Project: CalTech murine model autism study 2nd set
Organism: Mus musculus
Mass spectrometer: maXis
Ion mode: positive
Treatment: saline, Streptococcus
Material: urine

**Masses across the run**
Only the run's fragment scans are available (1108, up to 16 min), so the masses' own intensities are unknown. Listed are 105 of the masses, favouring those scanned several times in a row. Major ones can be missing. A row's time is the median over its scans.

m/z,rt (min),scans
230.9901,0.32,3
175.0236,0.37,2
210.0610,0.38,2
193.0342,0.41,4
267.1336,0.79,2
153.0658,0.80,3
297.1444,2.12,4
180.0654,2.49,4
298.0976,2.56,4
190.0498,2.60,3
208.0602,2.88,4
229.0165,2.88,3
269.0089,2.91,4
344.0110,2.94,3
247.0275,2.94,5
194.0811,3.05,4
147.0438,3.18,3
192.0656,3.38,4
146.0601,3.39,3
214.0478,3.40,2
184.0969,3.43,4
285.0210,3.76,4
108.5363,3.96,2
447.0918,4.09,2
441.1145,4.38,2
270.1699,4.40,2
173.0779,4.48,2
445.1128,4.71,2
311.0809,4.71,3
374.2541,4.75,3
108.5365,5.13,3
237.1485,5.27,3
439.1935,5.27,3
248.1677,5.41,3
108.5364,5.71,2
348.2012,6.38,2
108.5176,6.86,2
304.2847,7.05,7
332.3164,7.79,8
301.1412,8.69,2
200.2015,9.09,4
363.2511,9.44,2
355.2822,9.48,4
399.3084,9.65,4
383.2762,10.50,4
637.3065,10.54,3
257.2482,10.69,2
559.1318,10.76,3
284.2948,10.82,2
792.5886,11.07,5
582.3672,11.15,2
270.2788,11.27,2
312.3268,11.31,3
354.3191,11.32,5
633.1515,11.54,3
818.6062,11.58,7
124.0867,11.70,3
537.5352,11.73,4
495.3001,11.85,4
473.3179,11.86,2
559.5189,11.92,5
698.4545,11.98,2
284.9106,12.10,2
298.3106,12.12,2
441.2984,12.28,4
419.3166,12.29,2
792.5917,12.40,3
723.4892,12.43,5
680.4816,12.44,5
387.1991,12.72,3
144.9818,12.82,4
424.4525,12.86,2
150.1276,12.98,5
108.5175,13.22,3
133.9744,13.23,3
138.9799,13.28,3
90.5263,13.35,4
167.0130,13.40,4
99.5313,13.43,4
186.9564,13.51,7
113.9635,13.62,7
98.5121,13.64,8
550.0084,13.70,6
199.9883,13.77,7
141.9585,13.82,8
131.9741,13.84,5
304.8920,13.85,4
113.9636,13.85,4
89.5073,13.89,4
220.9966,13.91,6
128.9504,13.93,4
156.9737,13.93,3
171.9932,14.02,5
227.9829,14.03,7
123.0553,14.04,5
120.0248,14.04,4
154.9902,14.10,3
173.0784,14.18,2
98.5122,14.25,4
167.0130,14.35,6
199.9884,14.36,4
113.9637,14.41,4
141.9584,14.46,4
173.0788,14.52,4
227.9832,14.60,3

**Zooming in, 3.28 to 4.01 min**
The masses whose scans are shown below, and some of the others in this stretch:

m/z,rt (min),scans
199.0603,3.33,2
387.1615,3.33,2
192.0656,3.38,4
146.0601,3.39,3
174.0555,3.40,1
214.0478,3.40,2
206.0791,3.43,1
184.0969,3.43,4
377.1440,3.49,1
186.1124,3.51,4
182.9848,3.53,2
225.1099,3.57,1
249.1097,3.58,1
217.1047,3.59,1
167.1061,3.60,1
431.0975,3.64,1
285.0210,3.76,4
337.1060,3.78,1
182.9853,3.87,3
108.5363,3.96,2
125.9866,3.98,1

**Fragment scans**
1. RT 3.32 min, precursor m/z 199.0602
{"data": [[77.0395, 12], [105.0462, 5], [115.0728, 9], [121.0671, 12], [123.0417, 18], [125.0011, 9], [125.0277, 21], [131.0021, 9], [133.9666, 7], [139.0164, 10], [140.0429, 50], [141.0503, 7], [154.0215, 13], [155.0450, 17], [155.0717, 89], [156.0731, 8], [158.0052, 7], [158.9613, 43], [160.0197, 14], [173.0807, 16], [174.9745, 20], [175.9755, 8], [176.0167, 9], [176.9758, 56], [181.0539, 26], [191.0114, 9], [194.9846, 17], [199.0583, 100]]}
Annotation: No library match. Formula: undetermined.

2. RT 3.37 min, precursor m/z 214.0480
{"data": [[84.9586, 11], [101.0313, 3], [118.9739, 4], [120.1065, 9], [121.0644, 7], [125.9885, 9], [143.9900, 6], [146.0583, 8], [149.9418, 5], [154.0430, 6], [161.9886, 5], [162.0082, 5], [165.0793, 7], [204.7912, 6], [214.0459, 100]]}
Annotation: Ion formula C10H9NNaO3+; adduct and structure open. This ion alone may not settle the call.

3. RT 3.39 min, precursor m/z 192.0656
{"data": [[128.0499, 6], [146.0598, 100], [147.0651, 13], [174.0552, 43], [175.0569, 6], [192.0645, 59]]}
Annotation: Tentatively (2-oxo-2,3-dihydro-1H-indol-3-yl)acetic acid, O=C(O)CC1C(O)=Nc2ccccc21 or a related isomer (C10H9NO3, [M+H]+). Class: Indoles and derivatives.
Annotated peaks:
  128.0499 = C9H6N+ (loss of CH2O2 + H2O)
  146.0598 = C9H8NO+ (loss of CH2O2)
  174.0552 = C10H8NO2+ (loss of H2O)
  192.0645 = C10H10NO3+ (precursor)
Possible structures for C10H9NO3 [M+H]+ (probability):
  0.39 (2-oxo-2,3-dihydro-1H-indol-3-yl)acetic acid, O=C(O)CC1C(O)=Nc2ccccc21
  0.03 4-hydroxy-1,2-dihydroquinoline-2-carboxylic acid, O=C(O)C1C=C(O)c2ccccc2N1
  0.58 something else

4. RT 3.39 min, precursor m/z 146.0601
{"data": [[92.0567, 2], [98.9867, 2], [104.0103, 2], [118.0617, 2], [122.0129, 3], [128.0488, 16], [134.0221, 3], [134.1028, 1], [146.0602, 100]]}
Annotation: Ion formula C9H8NO+; adduct and structure open. Possibly formed in the source.
Annotated peaks:
  128.0488 = C9H6N+ (loss of H2O)
  146.0602 = C9H8NO+ (precursor)

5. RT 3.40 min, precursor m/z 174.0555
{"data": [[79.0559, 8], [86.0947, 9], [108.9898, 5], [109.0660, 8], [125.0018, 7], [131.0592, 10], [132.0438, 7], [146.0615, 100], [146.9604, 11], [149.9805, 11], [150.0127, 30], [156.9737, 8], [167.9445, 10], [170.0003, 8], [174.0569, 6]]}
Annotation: Comes out with scan 3, and the two masses fit one molecule, C10H9NO3, as [M+H]+ there and [M+H-H2O]+ here. That would make the ion C10H8NO2+.
Annotated peaks:
  132.0438 = C8H6NO+ (loss of C2H2O)
  146.0615 = C9H8NO+ (loss of CO)
  174.0569 = C10H8NO2+ (precursor)
Possible structures for C10H9NO3 [M+H-H2O]+ (probability):
  0.22 (2-oxo-2,3-dihydro-1H-indol-3-yl)acetic acid, O=C(O)CC1C(O)=Nc2ccccc21
  0.78 something else

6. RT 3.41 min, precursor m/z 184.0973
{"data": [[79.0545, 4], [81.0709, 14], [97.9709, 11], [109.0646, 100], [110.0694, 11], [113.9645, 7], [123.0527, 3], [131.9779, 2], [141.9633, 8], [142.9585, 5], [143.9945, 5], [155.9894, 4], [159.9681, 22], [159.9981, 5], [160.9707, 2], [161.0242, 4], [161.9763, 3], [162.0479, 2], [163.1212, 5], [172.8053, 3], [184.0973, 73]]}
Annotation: Ion formula C9H14NO3+; adduct and structure open. Class: Carboxylic acids and derivatives.
Annotated peaks:
  81.0709 = C6H9+
  109.0646 = C7H9O+ (loss of C2H5NO2)
  184.0973 = C9H14NO3+ (precursor)

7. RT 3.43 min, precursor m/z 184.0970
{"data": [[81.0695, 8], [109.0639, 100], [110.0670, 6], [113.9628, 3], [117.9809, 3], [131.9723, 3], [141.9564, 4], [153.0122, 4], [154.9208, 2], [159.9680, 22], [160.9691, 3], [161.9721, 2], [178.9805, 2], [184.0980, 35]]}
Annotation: Ion formula C9H14NO3+; adduct and structure open. Class: Carboxylic acids and derivatives.
Annotated peaks:
  81.0695 = C6H9+
  109.0639 = C7H9O+ (loss of C2H5NO2)
  184.0980 = C9H14NO3+ (precursor)

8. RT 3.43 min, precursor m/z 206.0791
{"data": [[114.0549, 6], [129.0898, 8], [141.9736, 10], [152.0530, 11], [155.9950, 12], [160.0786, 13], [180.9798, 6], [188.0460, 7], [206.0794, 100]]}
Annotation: Best ion formula, uncertain: C9H13NNaO3+. This scan alone may not settle the call.

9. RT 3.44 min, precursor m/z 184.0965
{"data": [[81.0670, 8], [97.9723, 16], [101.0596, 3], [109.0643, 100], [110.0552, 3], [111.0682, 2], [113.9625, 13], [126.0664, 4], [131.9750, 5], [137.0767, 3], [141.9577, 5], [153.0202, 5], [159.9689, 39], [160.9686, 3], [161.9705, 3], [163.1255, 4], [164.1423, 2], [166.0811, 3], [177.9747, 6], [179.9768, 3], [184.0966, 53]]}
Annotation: Ion formula C9H14NO3+; adduct and structure open. Class: Carboxylic acids and derivatives.
Annotated peaks:
  109.0643 = C7H9O+ (loss of C2H5NO2)
  184.0966 = C9H14NO3+ (precursor)

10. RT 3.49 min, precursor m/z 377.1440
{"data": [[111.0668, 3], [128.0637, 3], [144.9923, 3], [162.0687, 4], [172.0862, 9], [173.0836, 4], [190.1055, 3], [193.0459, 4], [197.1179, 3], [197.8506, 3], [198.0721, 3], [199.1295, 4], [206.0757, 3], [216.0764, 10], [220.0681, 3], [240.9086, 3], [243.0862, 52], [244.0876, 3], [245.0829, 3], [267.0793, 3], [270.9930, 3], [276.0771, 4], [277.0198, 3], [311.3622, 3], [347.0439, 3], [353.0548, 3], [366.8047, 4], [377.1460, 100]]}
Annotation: Tentatively Riboflavin, Cc1cc2nc3c(=O)[nH]c(=O)nc-3n(CC(O)C(O)C(O)CO)c2cc1C (C17H20N4O6, [M+H]+). Class: Pteridines and derivatives.
Annotated peaks:
  111.0668 = C4H7N4+
  172.0862 = C10H10N3+
  193.0459 = C5H9N2O6+
  197.1179 = C11H17O3+
  198.0721 = C4H12N3O6+
  216.0764 = C11H10N3O2+
  276.0771 = C16H10N3O2+
  377.1460 = C17H21N4O6+ (precursor)
Possible structures for C17H20N4O6 [M+H]+ (probability):
  0.57 Riboflavin, Cc1cc2nc3c(=O)[nH]c(=O)nc-3n(CC(O)C(O)C(O)CO)c2cc1C
  0.05 Cc1ccc2c(nc3c(=O)[nH]c(=O)nc-3n2CC(O)C(O)C(O)CO)c1C
  0.38 something else

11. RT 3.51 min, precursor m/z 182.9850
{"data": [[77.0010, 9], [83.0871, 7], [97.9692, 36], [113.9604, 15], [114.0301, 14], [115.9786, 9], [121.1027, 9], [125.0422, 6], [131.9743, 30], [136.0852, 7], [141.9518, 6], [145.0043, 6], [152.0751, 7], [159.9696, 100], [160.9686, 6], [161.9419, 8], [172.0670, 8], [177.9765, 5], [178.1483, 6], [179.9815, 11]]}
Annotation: Likely inorganic or metal-containing ion.

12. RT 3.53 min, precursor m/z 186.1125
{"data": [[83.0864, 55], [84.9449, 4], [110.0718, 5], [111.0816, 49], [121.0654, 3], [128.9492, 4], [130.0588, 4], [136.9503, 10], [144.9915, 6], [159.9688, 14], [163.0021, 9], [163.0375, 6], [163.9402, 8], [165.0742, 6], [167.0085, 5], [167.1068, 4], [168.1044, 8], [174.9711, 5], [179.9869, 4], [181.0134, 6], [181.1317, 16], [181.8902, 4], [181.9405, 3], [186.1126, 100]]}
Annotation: Ion formula C9H16NO3+; adduct and structure open.
Annotated peaks:
  83.0864 = C6H11+
  111.0816 = C7H11O+ (loss of C2H5NO2)
  121.0654 = C8H9O+
  186.1126 = C9H16NO3+ (precursor)

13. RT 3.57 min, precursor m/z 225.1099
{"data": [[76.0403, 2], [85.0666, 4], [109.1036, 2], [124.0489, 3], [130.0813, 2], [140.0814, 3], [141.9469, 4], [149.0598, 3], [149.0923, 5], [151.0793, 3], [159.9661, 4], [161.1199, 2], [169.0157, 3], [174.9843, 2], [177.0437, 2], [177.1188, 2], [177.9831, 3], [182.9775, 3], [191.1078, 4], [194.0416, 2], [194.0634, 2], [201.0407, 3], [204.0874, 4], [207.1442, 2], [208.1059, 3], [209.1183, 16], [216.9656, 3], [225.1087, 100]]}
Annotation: Best ion formula, uncertain: C10H18NaO4+. This ion alone may not settle the call.

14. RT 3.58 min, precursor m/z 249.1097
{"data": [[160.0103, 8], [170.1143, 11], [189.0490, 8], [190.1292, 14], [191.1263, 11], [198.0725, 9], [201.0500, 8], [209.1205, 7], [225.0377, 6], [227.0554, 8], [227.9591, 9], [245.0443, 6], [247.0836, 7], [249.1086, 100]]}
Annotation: Best ion formula, uncertain: C12H18NaO4+. This ion alone may not settle the call.

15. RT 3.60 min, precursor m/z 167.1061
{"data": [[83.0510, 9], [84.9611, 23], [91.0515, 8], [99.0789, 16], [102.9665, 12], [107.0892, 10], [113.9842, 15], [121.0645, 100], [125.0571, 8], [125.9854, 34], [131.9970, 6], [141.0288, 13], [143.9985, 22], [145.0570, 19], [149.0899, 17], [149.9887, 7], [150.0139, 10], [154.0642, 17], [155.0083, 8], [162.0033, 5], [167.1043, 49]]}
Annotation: Best ion formula, uncertain: C10H15O2+. This scan alone may not settle the call. Some main peaks are unassigned, so the spectrum may be mixed.

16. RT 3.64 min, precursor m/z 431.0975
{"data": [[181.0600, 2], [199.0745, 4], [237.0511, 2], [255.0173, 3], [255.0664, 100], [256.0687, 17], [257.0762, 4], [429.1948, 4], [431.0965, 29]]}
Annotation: C21H19O10+; most likely C21H18O10 as [M+H]+. No structure assigned. This scan alone may not settle the call.
Annotated peaks:
  199.0745 = C13H11O2+
  255.0664 = C15H11O4+
  431.0965 = C21H19O10+ (precursor)
Possible structures for C21H18O10 [M+H]+ (probability):
  0.33 daidzein-7-o-glucuronide, O=C(O)C1OC(Oc2ccc3c(=O)c(-c4ccc(O)cc4)coc3c2)C(O)C(O)C1O
  0.04 Daidzein 4'-O-glucuronide, O=C(O)C1OC(Oc2ccc(-c3coc4cc(O)ccc4c3=O)cc2)C(O)C(O)C1O
  0.63 something else

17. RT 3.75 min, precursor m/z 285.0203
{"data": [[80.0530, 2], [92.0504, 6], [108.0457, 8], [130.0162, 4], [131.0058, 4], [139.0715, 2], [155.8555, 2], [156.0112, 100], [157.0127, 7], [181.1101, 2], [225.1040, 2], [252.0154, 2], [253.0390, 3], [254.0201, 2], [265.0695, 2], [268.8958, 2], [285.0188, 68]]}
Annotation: Tentatively Sulfachloropyridazine, Nc1ccc(S(=O)(=O)Nc2ccc(Cl)nn2)cc1 (C10H9ClN4O2S, [M+H]+). Class: Benzene and substituted derivatives. This scan alone may not settle the call.
Annotated peaks:
  92.0504 = C6H6N+
  108.0457 = C6H6NO+
  156.0112 = C6H6NO2S+
  285.0188 = C10H10ClN4O2S+ (precursor)
Possible structures for C10H9ClN4O2S [M+H]+ (probability):
  0.53 Sulfachloropyridazine, Nc1ccc(S(=O)(=O)Nc2ccc(Cl)nn2)cc1
  0.31 Sulfaclozine, Nc1ccc(S(=O)(=O)Nc2cncc(Cl)n2)cc1
  0.16 something else

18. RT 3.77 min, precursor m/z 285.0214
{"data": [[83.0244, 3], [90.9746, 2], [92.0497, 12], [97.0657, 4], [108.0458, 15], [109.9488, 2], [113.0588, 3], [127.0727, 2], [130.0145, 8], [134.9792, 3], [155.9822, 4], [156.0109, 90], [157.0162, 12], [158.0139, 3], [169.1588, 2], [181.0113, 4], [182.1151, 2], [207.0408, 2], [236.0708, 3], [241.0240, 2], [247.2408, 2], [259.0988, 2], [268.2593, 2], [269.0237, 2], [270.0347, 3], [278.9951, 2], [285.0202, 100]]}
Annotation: Sulfachloropyridazine, Nc1ccc(S(=O)(=O)Nc2ccc(Cl)nn2)cc1 or a close isomer (C10H9ClN4O2S, [M+H]+). Class: Benzene and substituted derivatives.
Annotated peaks:
  92.0497 = C6H6N+
  97.0657 = C6H9O+
  108.0458 = C6H6NO+
  156.0109 = C6H6NO2S+
  285.0202 = C10H10ClN4O2S+ (precursor)
Possible structures for C10H9ClN4O2S [M+H]+ (probability):
  0.43 Sulfachloropyridazine, Nc1ccc(S(=O)(=O)Nc2ccc(Cl)nn2)cc1
  0.04 Sulfaclozine, Nc1ccc(S(=O)(=O)Nc2cncc(Cl)n2)cc1
  0.53 something else

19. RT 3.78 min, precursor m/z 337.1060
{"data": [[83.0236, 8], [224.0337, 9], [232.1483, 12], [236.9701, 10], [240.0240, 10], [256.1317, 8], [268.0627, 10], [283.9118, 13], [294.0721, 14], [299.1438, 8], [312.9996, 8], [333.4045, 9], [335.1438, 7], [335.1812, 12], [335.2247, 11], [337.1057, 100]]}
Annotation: Best ion formula, uncertain: C20H17O5+. This scan alone may not settle the call.

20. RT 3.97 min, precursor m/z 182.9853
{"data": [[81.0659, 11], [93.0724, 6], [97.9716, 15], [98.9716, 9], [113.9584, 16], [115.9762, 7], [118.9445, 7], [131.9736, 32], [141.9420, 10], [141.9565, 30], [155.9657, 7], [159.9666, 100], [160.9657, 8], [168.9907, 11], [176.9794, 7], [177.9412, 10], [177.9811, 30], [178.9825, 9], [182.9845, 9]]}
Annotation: Likely inorganic or metal-containing ion.

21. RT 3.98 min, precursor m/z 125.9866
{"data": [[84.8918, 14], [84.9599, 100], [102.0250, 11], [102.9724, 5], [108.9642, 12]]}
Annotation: Likely inorganic or metal-containing ion. This scan alone may not settle the call.

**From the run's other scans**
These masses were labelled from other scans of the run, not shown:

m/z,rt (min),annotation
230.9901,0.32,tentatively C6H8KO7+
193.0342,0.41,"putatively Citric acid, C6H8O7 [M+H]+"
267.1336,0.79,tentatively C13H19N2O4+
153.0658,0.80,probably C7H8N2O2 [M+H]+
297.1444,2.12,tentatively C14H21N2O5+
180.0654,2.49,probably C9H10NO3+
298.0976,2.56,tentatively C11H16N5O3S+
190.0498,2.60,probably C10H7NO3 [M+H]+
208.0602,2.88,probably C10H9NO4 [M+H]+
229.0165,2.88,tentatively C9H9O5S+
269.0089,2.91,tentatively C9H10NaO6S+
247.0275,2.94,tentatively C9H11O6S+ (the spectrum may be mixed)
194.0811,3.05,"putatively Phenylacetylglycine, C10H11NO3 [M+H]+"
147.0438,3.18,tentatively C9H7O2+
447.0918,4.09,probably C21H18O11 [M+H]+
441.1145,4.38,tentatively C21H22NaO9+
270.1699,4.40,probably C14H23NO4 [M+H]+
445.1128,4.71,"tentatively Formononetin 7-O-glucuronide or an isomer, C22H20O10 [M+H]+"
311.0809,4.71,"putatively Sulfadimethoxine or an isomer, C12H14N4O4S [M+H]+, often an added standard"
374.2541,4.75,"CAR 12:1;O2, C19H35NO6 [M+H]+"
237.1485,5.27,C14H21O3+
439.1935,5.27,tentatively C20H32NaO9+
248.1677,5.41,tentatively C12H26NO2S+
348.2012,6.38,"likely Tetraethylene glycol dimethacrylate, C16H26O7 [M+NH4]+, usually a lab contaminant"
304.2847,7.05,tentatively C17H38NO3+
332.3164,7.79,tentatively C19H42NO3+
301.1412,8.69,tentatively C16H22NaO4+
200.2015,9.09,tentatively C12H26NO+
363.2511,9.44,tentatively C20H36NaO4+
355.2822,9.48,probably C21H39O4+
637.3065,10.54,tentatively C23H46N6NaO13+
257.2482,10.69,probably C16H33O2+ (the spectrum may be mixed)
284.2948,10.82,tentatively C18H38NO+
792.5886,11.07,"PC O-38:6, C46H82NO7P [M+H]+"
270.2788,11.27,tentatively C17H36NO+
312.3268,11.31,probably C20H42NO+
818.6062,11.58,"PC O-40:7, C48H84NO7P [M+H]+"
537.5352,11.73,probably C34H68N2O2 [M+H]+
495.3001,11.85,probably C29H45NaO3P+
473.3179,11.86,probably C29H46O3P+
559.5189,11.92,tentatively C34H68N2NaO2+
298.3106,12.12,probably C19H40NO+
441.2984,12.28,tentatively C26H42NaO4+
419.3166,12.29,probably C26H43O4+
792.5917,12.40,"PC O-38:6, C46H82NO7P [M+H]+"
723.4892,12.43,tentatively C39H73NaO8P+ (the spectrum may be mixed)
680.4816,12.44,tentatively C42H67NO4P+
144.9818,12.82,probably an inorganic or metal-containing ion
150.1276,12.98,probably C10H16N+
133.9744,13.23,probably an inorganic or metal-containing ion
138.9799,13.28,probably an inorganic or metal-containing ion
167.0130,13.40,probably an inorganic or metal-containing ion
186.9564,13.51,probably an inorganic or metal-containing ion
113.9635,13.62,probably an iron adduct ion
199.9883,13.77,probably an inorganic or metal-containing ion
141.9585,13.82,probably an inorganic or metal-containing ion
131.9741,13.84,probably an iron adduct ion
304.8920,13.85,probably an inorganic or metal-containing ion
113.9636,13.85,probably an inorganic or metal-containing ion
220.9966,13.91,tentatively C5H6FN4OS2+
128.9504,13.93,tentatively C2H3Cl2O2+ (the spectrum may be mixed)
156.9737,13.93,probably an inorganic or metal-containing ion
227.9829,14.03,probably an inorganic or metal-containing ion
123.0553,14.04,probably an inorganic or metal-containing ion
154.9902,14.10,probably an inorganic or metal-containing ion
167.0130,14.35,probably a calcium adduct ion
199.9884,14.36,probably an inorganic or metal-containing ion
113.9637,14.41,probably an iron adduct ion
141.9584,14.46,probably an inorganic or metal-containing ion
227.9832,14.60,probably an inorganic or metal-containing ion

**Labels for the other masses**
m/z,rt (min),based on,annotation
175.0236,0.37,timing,probably [M+H-H2O]+ of the molecule that gives 193.0342 (putatively Citric acid)
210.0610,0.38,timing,probably [M+NH4]+ of the molecule that gives 193.0342 (putatively Citric acid)
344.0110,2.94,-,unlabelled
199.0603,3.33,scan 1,unlabelled
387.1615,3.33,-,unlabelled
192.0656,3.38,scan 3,"tentatively (2-oxo-2,3-dihydro-1H-indol-3-yl)acetic acid or an isomer, C10H9NO3 [M+H]+"
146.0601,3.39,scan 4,C9H8NO+
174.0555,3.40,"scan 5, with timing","probably [M+H-H2O]+ of the molecule that gives 192.0656 (tentatively (2-oxo-2,3-dihydro-1H-indol-3-yl)acetic acid or an isomer)"
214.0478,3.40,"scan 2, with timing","probably [M+Na]+ of the molecule that gives 192.0656 (tentatively (2-oxo-2,3-dihydro-1H-indol-3-yl)acetic acid or an isomer)"
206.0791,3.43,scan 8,tentatively C9H13NNaO3+
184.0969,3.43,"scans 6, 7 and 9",C9H14NO3+
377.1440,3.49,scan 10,"tentatively Riboflavin, C17H20N4O6 [M+H]+"
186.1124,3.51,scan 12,C9H16NO3+
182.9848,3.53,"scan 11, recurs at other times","probably an inorganic or metal-containing ion (perhaps background, or a peak's tail)"
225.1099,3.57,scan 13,tentatively C10H18NaO4+
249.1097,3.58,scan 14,tentatively C12H18NaO4+
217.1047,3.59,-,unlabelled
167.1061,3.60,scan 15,tentatively C10H15O2+ (the spectrum may be mixed)
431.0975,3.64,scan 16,probably C21H18O10 [M+H]+
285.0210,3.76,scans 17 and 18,"Sulfachloropyridazine or an isomer, C10H9ClN4O2S [M+H]+, often an added standard"
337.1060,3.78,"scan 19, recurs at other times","tentatively C20H17O5+ (perhaps background, or a peak's tail)"
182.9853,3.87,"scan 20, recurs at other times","probably an inorganic or metal-containing ion (perhaps background, or a peak's tail)"
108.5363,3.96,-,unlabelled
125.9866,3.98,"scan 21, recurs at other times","probably an inorganic or metal-containing ion (perhaps background, or a peak's tail)"
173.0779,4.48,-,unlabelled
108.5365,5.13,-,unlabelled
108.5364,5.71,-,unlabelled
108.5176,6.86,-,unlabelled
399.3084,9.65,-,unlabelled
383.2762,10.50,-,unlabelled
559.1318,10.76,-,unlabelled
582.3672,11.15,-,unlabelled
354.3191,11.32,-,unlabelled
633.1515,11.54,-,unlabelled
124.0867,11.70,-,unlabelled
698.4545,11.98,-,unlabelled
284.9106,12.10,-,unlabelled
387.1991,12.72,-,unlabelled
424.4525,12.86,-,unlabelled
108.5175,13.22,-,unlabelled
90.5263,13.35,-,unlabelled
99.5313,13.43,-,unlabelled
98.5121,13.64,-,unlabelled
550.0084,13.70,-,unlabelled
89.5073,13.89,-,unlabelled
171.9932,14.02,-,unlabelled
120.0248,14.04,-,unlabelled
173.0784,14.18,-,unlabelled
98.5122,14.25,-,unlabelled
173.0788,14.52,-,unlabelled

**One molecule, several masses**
- At 0.41 min, 3 masses probably come from one molecule, putatively Citric acid (C6H8O7): 193.0342 [M+H]+, 210.0610 [M+NH4]+ and 175.0236 [M+H-H2O]+.
- At 3.38 min, 3 masses probably come from one molecule, tentatively (2-oxo-2,3-dihydro-1H-indol-3-yl)acetic acid or an isomer (C10H9NO3): 192.0656 [M+H]+, 214.0478 [M+Na]+ and 174.0555 [M+H-H2O]+.